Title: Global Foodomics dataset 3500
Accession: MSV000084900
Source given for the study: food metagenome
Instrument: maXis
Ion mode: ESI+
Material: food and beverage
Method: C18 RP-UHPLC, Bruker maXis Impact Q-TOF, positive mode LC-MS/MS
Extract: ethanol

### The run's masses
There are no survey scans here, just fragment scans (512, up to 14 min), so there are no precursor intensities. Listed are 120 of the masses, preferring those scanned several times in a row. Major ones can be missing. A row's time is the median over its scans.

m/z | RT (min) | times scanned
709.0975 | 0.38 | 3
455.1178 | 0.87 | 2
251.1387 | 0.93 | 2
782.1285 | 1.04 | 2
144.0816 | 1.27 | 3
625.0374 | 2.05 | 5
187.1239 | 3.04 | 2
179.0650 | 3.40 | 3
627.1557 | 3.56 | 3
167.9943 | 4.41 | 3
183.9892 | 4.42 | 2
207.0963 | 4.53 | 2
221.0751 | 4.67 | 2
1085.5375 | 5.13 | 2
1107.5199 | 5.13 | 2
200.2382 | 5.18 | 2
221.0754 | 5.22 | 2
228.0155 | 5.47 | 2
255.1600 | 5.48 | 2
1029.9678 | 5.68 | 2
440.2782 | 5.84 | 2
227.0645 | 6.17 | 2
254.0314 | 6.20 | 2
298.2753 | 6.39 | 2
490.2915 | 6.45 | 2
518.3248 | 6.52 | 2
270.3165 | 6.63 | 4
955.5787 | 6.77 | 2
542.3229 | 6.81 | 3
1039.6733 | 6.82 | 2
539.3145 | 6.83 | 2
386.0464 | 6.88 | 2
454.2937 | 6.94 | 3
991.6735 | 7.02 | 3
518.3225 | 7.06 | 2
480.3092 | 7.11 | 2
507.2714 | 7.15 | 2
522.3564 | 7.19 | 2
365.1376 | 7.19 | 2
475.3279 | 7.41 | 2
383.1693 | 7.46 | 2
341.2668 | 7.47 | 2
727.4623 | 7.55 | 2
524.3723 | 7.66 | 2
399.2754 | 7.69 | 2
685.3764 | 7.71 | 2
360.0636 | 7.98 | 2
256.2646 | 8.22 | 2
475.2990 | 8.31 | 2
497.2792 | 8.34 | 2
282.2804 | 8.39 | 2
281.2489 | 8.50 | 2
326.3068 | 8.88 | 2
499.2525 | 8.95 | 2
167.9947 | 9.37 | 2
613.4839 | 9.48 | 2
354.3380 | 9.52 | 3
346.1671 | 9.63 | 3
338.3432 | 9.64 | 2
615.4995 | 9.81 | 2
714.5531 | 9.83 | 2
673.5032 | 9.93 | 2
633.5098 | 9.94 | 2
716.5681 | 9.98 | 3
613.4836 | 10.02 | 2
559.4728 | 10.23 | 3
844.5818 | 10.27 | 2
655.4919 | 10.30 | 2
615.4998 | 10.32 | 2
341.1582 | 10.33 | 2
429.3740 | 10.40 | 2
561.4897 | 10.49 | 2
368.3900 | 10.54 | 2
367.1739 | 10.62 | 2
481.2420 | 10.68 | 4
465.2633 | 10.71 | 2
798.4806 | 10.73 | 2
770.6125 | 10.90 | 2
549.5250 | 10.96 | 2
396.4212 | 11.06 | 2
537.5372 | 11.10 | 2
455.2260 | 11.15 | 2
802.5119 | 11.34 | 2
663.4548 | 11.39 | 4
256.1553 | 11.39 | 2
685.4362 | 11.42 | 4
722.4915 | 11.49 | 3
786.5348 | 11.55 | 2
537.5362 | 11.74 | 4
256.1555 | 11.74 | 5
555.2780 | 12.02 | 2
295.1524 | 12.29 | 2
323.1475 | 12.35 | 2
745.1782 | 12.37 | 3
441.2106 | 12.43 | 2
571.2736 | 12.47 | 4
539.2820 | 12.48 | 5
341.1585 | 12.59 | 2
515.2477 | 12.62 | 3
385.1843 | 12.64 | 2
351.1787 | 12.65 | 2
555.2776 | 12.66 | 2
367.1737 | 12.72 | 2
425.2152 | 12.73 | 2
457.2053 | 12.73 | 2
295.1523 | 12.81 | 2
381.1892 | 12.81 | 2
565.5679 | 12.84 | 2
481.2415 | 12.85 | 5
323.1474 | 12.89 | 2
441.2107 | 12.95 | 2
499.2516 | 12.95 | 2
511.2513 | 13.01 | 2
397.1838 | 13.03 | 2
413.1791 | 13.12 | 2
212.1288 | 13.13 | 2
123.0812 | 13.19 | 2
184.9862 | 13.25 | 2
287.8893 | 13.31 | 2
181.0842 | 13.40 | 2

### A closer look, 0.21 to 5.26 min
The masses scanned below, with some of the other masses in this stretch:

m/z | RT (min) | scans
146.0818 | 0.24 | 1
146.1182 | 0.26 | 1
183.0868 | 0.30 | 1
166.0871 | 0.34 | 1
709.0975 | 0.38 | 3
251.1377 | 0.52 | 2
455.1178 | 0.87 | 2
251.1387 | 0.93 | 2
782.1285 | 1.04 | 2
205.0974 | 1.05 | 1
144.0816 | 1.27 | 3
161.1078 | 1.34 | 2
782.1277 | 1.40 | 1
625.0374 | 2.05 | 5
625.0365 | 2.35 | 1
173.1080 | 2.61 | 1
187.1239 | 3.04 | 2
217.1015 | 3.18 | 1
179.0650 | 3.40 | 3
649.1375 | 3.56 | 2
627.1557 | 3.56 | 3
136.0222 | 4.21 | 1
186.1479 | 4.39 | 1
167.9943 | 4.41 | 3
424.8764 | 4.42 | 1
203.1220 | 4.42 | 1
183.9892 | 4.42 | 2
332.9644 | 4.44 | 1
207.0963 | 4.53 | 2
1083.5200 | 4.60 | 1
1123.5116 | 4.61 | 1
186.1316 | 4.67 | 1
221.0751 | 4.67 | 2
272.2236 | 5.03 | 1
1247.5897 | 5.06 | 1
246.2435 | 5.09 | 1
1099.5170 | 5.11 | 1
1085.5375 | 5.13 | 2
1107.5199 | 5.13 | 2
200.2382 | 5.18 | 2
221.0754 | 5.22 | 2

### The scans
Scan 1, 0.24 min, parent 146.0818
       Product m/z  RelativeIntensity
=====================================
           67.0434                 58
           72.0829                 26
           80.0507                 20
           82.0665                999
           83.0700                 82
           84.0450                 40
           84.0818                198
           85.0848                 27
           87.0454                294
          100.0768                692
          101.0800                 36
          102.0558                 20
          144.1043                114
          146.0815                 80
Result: C6H12NO3+; most likely C6H11NO3 as [M+H]+. No structure assigned. Likely class: Carboxylic acids and derivatives.
Structure candidates for C6H11NO3 [M+H]+, most likely first: CN1CC(O)CC1C(=O)O 30%; O=C(O)C1CCC(O)CN1 9%; other 61%
Peak assignments: 82.0665 C5H8N+ (loss of CH2O2 + H2O); 84.0818 C5H10N+ (loss of CH2O3); 87.0454 C4H7O2+ (loss of C2H5NO); 100.0768 C5H10NO+ (loss of CH2O2); 146.0815 C6H12NO3+ (precursor)

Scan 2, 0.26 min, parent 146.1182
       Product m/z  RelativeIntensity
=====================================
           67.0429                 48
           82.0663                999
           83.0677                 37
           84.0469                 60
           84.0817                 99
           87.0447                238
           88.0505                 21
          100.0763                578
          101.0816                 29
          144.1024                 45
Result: Composition C7H16NO2+; not identified further.
Peak assignments: 82.0663 C5H8N+; 84.0817 C5H10N+ (loss of C2H6O2); 87.0447 C4H7O2+ (loss of C3H9N); 100.0763 C5H10NO+ (loss of C2H6O)

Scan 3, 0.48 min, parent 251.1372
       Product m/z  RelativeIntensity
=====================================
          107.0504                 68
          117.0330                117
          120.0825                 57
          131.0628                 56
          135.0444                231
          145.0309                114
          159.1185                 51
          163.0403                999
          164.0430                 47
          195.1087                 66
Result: [M+H]+ of C13H18N2O3, probably Caffeoyl putrescin, NCCCCNC(=O)C=Cc1ccc(O)c(O)c1. Likely class: Cinnamic acids and derivatives.
Structure candidates for C13H18N2O3 [M+H]+, most likely first: Caffeoyl putrescin, NCCCCNC(=O)C=Cc1ccc(O)c(O)c1 87%; other 13%
Peak assignments: 107.0504 C7H7O+; 120.0825 C8H10N+; 135.0444 C8H7O2+ from *C=Cc1ccc(O)c(O)c1; 159.1185 C12H15+ (loss of CH4N2O3); 163.0403 C9H7O3+ caffeoyl acylium

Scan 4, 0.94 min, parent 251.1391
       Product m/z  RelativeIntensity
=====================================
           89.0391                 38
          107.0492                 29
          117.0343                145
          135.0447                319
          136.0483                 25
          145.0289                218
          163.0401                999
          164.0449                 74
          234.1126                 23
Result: [M+H]+ of C13H18N2O3, probably Caffeoyl putrescin, NCCCCNC(=O)C=Cc1ccc(O)c(O)c1.
Structure candidates for C13H18N2O3 [M+H]+, most likely first: Caffeoyl putrescin, NCCCCNC(=O)C=Cc1ccc(O)c(O)c1 88%; other 12%
Peak assignments: 117.0343 C8H5O+; 135.0447 C8H7O2+ from *C=Cc1ccc(O)c(O)c1; 163.0401 C9H7O3+ caffeoyl acylium

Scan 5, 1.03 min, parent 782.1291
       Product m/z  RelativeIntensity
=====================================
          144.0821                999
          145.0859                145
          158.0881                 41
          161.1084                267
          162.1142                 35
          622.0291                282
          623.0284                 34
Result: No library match. No formula scored well. By mass alone: 161.1084 C10H13N2+, 144.0821 C10H10N+.

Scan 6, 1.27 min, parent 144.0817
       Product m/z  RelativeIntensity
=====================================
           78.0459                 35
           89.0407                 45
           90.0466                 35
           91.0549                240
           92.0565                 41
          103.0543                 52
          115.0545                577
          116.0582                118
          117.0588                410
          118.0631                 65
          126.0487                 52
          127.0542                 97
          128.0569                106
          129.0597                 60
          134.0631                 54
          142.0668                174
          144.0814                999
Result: Composition C10H10N+; not identified further. Likely class: Indoles and derivatives.
Peak assignments: 91.0549 C7H7+ (loss of C3H3N); 103.0543 C8H7+ (loss of C2H3N); 115.0545 C9H7+ (loss of CH3N); 117.0588 C8H7N+•; 127.0542 C10H7+ (loss of NH3); 144.0814 C10H10N+ (precursor)

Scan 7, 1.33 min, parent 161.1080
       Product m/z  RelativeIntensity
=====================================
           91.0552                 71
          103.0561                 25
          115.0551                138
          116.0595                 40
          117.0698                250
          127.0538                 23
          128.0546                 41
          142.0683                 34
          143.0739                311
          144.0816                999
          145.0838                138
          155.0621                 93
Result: [M+H]+ of C10H12N2, probably Tryptamine, NCCc1c[nH]c2ccccc12. Likely class: Indoles and derivatives.
Structure candidates for C10H12N2 [M+H]+, most likely first: Tryptamine, NCCc1c[nH]c2ccccc12 83%; other 17%
Peak assignments: 91.0552 C7H7+ (loss of C3H6N2); 115.0551 C9H7+ (loss of CH6N2); 117.0698 C9H9+ (loss of CH4N2); 143.0739 C10H9N+•; 144.0816 C10H10N+ (loss of NH3)

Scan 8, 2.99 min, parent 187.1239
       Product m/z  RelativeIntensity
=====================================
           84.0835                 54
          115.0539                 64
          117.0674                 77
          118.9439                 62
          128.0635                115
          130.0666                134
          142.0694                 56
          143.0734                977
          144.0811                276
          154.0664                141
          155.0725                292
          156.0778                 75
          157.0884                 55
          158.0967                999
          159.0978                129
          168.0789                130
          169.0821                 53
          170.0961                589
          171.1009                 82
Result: Tentatively Tetrahydroharman, CC1NCCc2c1[nH]c1ccccc21 (C12H14N2, [M+H]+).
Structure candidates for C12H14N2 [M+H]+, most likely first: Tetrahydroharman, CC1NCCc2c1[nH]c1ccccc21 63%; 1-methyl-2,3,4,5-tetrahydro-1H-pyrido[4,3-b]indole, CC1NCCc2[nH]c3ccccc3c21 6%; other 31%
Peak assignments: 115.0539 C9H7+ (loss of C3H8N2); 128.0635 C10H8+•; 130.0666 C9H8N+ (loss of C3H7N); 143.0734 C10H9N+•; 144.0811 C10H10N+ (loss of C2H5N); 158.0967 C11H12N+ (loss of CH3N)

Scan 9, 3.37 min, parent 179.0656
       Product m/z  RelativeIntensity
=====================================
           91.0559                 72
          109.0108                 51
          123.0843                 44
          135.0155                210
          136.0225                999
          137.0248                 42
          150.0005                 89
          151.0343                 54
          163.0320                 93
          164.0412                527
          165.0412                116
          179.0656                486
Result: Tentatively N,N-dimethyl-1,3-benzothiazol-2-amine, CN(C)c1nc2ccccc2s1 (C9H10N2S, [M+H]+).
Structure candidates for C9H10N2S [M+H]+, most likely first: N,N-dimethyl-1,3-benzothiazol-2-amine, CN(C)c1nc2ccccc2s1 67%; other 33%
Peak assignments: 91.0559 C7H7+ (loss of C2H4N2S); 109.0108 C6H5S+ (loss of C3H6N2); 135.0155 C7H5NS+•; 136.0225 C7H6NS+ (loss of C2H5N); 151.0343 C7H7N2S+ (loss of C2H4); 164.0412 C8H8N2S+•; 179.0656 C9H11N2S+ (precursor)

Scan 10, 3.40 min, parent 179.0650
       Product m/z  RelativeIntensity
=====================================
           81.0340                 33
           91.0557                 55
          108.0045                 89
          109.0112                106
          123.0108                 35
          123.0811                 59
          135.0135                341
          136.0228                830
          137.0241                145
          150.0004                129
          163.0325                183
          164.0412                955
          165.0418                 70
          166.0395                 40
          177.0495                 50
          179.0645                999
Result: Tentatively N,N-dimethyl-1,3-benzothiazol-2-amine, CN(C)c1nc2ccccc2s1 (C9H10N2S, [M+H]+).
Structure candidates for C9H10N2S [M+H]+, most likely first: N,N-dimethyl-1,3-benzothiazol-2-amine, CN(C)c1nc2ccccc2s1 67%; other 33%
Peak assignments: 91.0557 C7H7+ (loss of C2H4N2S); 109.0112 C6H5S+ (loss of C3H6N2); 135.0135 C7H5NS+•; 136.0228 C7H6NS+ (loss of C2H5N); 163.0325 C8H7N2S+ (loss of CH4); 164.0412 C8H8N2S+•; 179.0645 C9H11N2S+ (precursor)

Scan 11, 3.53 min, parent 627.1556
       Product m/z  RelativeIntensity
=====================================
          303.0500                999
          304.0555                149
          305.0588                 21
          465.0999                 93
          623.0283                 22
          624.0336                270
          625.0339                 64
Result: Composition C27H31O17+; not identified further. Likely class: Flavonoids.
Structure candidates, most likely first: Delphinidin 3,5-diglucoside, OCC1OC(Oc2cc3c(OC4OC(CO)C(O)C(O)C4O)cc(O)cc3[o+]c2-c2cc(O)c(O)c(O)c2)C(O)C(O)C1O as [M]+ 18%; q-Gal-glu, O=c1c(OC2OC(CO)C(O)C(O)C2O)c(-c2ccc(O)c(O)c2)oc2cc(OC3OC(CO)C(O)C(O)C3O)cc(O)c12 as [M+H]+ 8%; other 74%
Peak assignments: 303.0500 C15H11O7+

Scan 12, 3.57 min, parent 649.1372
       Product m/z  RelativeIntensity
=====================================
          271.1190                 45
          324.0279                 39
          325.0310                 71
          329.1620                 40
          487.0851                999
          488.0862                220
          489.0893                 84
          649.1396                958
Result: Tentatively q-Gal-glu, O=c1c(OC2OC(CO)C(O)C(O)C2O)c(-c2ccc(O)c(O)c2)oc2cc(OC3OC(CO)C(O)C(O)C3O)cc(O)c12 or a related isomer (C27H30O17, [M+Na]+).
Peak assignments: 487.0851 C21H20NaO12+; 649.1396 C27H30NaO17+ (precursor)

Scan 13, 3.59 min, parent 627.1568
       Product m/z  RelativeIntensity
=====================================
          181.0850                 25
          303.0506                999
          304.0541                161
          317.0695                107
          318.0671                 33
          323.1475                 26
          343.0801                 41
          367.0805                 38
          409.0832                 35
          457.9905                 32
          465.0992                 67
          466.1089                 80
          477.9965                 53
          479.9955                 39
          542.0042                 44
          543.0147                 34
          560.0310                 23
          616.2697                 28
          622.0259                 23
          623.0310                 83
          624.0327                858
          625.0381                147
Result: Comes out with scan 12, and the two masses fit one molecule, C27H30O17, as [M+Na]+ there and [M+H]+ here. That would make the ion C27H31O17+.

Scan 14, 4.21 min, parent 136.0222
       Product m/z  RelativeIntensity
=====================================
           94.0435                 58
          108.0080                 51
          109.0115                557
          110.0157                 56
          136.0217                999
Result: Composition C7H6NS+; not identified further.
Peak assignments: 109.0115 C6H5S+ (loss of HCN); 136.0217 C7H6NS+ (precursor)

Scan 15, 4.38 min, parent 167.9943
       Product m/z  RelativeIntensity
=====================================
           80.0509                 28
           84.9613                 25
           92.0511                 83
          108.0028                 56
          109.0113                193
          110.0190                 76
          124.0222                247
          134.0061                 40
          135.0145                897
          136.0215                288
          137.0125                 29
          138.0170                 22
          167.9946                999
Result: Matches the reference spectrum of 2-Mercaptobenzothiazole. Formula C7H5NS2, ion [M+H]+, structure S=c1[nH]c2ccccc2s1. Regioisomers cannot be ruled out by MS2.
Peak assignments: 92.0511 C6H6N+ (loss of CS2); 109.0113 C6H5S+ (loss of CHNS); 124.0222 C6H6NS+ (loss of CS); 134.0061 C7H4NS+ (loss of H2S); 135.0145 C7H5NS+•; 136.0215 C7H6NS+ (loss of S); 167.9946 C7H6NS2+ (precursor)

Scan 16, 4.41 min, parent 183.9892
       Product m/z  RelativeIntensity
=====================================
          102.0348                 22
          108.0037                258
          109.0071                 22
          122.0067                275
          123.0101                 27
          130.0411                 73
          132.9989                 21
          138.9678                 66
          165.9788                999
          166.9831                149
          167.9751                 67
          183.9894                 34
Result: Tentatively 2-hydroxysulfanyl-1,3-benzothiazole, OSc1nc2ccccc2s1 (C7H5NOS2, [M+H]+).
Structure candidates for C7H5NOS2 [M+H]+, most likely first: 2-hydroxysulfanyl-1,3-benzothiazole, OSc1nc2ccccc2s1 60%; other 40%
Peak assignments: 108.0037 C6H4S+•; 122.0067 C6H4NS+ (loss of CH2OS); 165.9788 C7H4NS2+ (loss of H2O); 183.9894 C7H6NOS2+ (precursor)

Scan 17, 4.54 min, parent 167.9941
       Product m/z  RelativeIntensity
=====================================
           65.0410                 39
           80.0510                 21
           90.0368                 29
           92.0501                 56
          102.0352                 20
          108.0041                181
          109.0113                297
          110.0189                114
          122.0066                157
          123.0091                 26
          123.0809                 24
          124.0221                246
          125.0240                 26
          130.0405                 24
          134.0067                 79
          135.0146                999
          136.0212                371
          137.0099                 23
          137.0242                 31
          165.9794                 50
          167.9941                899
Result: Putatively 2-Mercaptobenzothiazole (C7H5NS2, [M+H]+): S=c1[nH]c2ccccc2s1.
Peak assignments: 92.0501 C6H6N+ (loss of CS2); 108.0041 C6H4S+•; 109.0113 C6H5S+ (loss of CHNS); 110.0189 C6H6S+•; 124.0221 C6H6NS+ (loss of CS); 134.0067 C7H4NS+ (loss of H2S); 135.0146 C7H5NS+•; 167.9941 C7H6NS2+ (precursor)

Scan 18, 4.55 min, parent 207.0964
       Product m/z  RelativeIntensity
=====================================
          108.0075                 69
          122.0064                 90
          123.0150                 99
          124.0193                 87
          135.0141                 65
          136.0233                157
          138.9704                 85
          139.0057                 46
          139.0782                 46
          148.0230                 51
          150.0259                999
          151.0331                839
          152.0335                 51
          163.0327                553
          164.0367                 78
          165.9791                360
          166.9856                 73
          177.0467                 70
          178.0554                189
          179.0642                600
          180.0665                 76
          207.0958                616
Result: Tentatively N,N-diethyl-1,3-benzothiazol-2-amine, CCN(CC)c1nc2ccccc2s1 (C11H14N2S, [M+H]+). Likely class: Benzothiazoles.
Structure candidates for C11H14N2S [M+H]+, most likely first: N,N-diethyl-1,3-benzothiazol-2-amine, CCN(CC)c1nc2ccccc2s1 65%; other 35%
Peak assignments: 122.0064 C6H4NS+ (loss of C5H11N); 136.0233 C7H6NS+ (loss of C4H9N); 148.0230 C8H6NS+ (loss of C3H9N); 150.0259 C7H6N2S+•; 151.0331 C7H7N2S+ (loss of C4H8); 163.0327 C8H7N2S+ (loss of C3H8); 179.0642 C9H11N2S+ (loss of C2H4); 207.0958 C11H15N2S+ (precursor)

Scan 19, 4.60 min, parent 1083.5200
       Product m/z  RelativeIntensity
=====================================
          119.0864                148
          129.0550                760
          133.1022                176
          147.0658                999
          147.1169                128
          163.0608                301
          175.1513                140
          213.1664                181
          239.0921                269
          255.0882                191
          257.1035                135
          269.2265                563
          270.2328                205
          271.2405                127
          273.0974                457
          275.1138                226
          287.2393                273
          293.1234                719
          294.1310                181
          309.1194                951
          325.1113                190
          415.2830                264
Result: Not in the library, but it fragments like Capsianoside ii (C=CC(C)(CCC=C(C)CCC=C(C)CCC=C(C)COC1OC(C)C(O)C(OC2OC(COC3OC(C)C(O)C(O)C3O)C(O)C(O)C2O)C1O)OC1OC(CO)C(O)C(O)C1OC1OC(CO)C(O)C(O)C1O) offset by -2.0157 = -H2. Likely C50H82O25, observed as [M+H]+. The formula is firmer than the structure.
Peak assignments: 119.0864 C9H11+; 129.0550 C6H9O3+; 133.1022 C10H13+; 147.0658 C6H11O4+; 147.1169 C11H15+; 163.0608 C6H11O5+; 213.1664 C16H21+; 239.0921 C12H15O5+; 255.0882 C12H15O6+; 257.1035 C12H17O6+; 269.2265 C20H29+; 273.0974 C12H17O7+; 275.1138 C12H19O7+; 293.1234 C12H21O8+; 309.1194 C12H21O9+; 325.1113 C19H17O5+

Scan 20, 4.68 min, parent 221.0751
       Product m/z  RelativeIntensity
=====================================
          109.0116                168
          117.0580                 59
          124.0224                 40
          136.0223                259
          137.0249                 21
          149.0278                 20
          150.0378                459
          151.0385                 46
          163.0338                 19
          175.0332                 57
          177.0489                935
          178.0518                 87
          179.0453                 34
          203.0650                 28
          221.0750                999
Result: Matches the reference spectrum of 2-(4-Morpholinyl)benzothiazole. Formula C11H12N2OS, ion [M+H]+, structure c12ccccc1nc(N1CCOCC1)s2.
Peak assignments: 109.0116 C6H5S+; 124.0224 C6H6NS+ (loss of C5H7NO); 136.0223 C7H6NS+ from *c1nc2ccccc2s1; 150.0378 C8H8NS+ (loss of C3H5NO); 163.0338 C8H7N2S+ (loss of C3H6O); 175.0332 C9H7N2S+ (loss of C2H6O); 177.0489 C9H9N2S+ (loss of C2H4O); 203.0650 C11H11N2S+ (loss of H2O); 221.0750 C11H13N2OS+ (precursor)

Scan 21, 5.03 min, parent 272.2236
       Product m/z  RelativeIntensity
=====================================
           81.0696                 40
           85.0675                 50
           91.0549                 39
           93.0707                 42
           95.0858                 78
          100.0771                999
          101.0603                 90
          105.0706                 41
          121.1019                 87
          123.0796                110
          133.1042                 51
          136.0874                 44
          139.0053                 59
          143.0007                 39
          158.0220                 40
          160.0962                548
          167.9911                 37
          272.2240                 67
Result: C15H30NO3+; most likely C15H29NO3 as [M+H]+. No structure assigned.
Structure candidates for C15H29NO3 [M+H]+, most likely first: CCCCCCC(C)OC(=O)CCN1CCOCC1 (in silico) 10%; other 90%
Peak assignments: 81.0696 C6H9+; 93.0707 C7H9+; 95.0858 C7H11+; 100.0771 C5H10NO+; 101.0603 C5H9O2+; 105.0706 C8H9+; 121.1019 C9H13+; 272.2240 C15H30NO3+ (precursor)

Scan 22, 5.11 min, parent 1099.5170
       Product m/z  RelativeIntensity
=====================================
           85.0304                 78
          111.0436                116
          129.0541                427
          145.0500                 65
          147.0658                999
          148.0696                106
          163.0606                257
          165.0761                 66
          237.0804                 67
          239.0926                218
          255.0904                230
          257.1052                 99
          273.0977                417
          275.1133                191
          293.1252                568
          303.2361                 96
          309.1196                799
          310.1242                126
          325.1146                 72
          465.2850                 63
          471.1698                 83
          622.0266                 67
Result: C50H83O26+; most likely C50H82O26 as [M+H]+. No structure assigned.
Peak assignments: 111.0436 C6H7O2+; 145.0500 C6H9O4+; 147.0658 C6H11O4+; 163.0606 C6H11O5+; 165.0761 C6H13O5+; 239.0926 C12H15O5+; 257.1052 C12H17O6+; 273.0977 C12H17O7+; 275.1133 C12H19O7+; 293.1252 C12H21O8+; 303.2361 C20H31O2+; 309.1196 C12H21O9+; 325.1146 C12H21O10+; 471.1698 C25H27O9+

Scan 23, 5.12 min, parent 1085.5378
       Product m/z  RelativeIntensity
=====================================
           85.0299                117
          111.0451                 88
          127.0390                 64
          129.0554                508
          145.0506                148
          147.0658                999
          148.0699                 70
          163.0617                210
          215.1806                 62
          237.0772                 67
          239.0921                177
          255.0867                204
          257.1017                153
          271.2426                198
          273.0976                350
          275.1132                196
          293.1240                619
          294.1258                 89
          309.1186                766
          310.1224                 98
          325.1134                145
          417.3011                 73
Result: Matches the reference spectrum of Capsianoside ii. Formula C50H84O25, ion [M+H]+, structure C(C=C(C)CCC=C(C)COC1OC(C)C(O)C(OC2OC(COC3OC(C)C(O)C(O)C3O)C(O)C(O)C2O)C1O)CC(C)=CCCC(C)(C=C)OC1OC(CO)C(O)C(O)C1OC1OC(CO)C(O)C(O)C1O. Regioisomers cannot be ruled out by MS2. Compound class: Lipids and lipid-like molecules / Prenol lipids.
Peak assignments: 85.0299 C4H5O2+; 111.0451 C6H7O2+; 127.0390 C6H7O3+; 129.0554 C6H9O3+; 145.0506 C6H9O4+; 147.0658 C6H11O4+; 163.0617 C6H11O5+; 215.1806 C16H23+; 237.0772 C12H13O5+; 239.0921 C12H15O5+; 255.0867 C12H15O6+; 271.2426 C20H31+; 273.0976 C12H17O7+; 275.1132 C12H19O7+; 293.1240 C12H21O8+; 309.1186 C12H21O9+; 325.1134 C12H21O10+; 417.3011 C26H41O4+

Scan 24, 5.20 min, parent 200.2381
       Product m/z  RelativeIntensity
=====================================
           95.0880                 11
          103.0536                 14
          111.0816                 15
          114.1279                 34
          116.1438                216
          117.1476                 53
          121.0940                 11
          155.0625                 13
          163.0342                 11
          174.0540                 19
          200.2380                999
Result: Composition C13H30N+; not identified further. Likely class: Organonitrogen compounds. A better scan would help confirm this.
Peak assignments: 114.1279 C7H16N+ (loss of C6H14); 116.1438 C7H18N+ (loss of C6H12); 200.2380 C13H30N+ (precursor)

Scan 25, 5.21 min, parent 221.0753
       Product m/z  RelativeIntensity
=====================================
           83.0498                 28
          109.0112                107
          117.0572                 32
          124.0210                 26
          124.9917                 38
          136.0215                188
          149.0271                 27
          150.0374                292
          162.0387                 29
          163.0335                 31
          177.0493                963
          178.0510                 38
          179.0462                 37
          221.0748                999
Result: 2-(4-Morpholinyl)benzothiazole, c1ccc2sc(N3CCOCC3)nc2c1; C11H12N2OS, [M+H]+. No standard was run. Likely class: Benzothiazoles.
Structure candidates for C11H12N2OS [M+H]+, most likely first: 2-(4-Morpholinyl)benzothiazole, c1ccc2sc(N3CCOCC3)nc2c1 94%; other 6%
Peak assignments: 109.0112 C6H5S+; 136.0215 C7H6NS+ from *c1nc2ccccc2s1; 150.0374 C8H8NS+ (loss of C3H5NO); 177.0493 C9H9N2S+ (loss of C2H4O); 221.0748 C11H13N2OS+ (precursor)

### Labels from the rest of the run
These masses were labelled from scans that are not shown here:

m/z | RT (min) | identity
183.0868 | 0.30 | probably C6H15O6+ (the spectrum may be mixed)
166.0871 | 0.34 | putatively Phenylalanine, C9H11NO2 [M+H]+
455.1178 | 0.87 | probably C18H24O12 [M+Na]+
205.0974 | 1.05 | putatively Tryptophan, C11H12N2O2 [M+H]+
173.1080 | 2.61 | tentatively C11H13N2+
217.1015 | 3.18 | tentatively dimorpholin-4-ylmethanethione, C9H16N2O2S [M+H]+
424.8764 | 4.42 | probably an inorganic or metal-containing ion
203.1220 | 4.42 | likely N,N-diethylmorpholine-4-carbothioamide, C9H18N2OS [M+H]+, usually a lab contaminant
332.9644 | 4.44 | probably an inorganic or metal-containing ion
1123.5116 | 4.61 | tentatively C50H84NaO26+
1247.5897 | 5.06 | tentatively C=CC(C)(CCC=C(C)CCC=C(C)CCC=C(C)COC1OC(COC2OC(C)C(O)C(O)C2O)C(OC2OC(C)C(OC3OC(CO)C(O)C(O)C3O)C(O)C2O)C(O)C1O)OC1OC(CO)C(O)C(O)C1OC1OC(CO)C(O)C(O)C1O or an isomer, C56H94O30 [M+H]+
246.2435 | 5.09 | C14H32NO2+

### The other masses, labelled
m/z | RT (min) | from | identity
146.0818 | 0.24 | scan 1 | probably C6H11NO3 [M+H]+
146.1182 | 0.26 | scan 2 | C7H16NO2+
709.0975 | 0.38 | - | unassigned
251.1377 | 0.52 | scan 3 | likely Caffeoyl putrescin, C13H18N2O3 [M+H]+
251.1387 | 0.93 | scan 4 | likely Caffeoyl putrescin, C13H18N2O3 [M+H]+
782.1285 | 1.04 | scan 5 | unassigned
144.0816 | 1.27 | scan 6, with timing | probably [M+H-NH3]+ of the molecule that gives 161.1078 (likely Tryptamine)
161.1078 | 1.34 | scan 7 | likely Tryptamine, C10H12N2 [M+H]+
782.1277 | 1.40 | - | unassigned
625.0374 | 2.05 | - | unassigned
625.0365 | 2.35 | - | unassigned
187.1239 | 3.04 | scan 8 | tentatively Tetrahydroharman, C12H14N2 [M+H]+
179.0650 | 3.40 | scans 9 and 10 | tentatively N,N-dimethyl-1,3-benzothiazol-2-amine, C9H10N2S [M+H]+, usually a lab contaminant
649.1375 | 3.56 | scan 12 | tentatively q-Gal-glu or an isomer, C27H30O17 [M+Na]+
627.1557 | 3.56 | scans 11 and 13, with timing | probably [M+H]+ of the molecule that gives 649.1375 (tentatively q-Gal-glu or an isomer)
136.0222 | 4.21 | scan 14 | C7H6NS+
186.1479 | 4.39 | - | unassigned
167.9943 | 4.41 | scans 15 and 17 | putatively 2-Mercaptobenzothiazole, C7H5NS2 [M+H]+, usually a lab contaminant
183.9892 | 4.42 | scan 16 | tentatively 2-hydroxysulfanyl-1,3-benzothiazole, C7H5NOS2 [M+H]+, usually a lab contaminant
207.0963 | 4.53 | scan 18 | tentatively N,N-diethyl-1,3-benzothiazol-2-amine, C11H14N2S [M+H]+, usually a lab contaminant
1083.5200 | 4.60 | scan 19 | probably C50H82O25 [M+H]+
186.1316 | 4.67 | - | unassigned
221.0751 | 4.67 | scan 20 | putatively 2-(4-Morpholinyl)benzothiazole, C11H12N2OS [M+H]+, usually a lab contaminant
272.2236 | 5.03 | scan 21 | probably C15H29NO3 [M+H]+
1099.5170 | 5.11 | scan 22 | probably C50H82O26 [M+H]+
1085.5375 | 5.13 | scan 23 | putatively Capsianoside ii or an isomer, C50H84O25 [M+H]+
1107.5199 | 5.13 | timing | probably [M+Na]+ of the molecule that gives 1085.5375 (putatively Capsianoside ii or an isomer)
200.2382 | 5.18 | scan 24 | probably C13H30N+
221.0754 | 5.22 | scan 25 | 2-(4-Morpholinyl)benzothiazole, C11H12N2OS [M+H]+, usually a lab contaminant

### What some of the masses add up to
- At 1.34 min, 2 masses probably come from one molecule, likely Tryptamine (C10H12N2): 161.1078 [M+H]+ and 144.0816 [M+H-NH3]+.
- At 3.56 min, 2 masses probably come from one molecule, tentatively q-Gal-glu or an isomer (C27H30O17): 649.1375 [M+Na]+ and 627.1557 [M+H]+.
- At 5.13 min, 2 masses probably come from one molecule, putatively Capsianoside ii or an isomer (C50H84O25): 1085.5375 [M+H]+ and 1107.5199 [M+Na]+.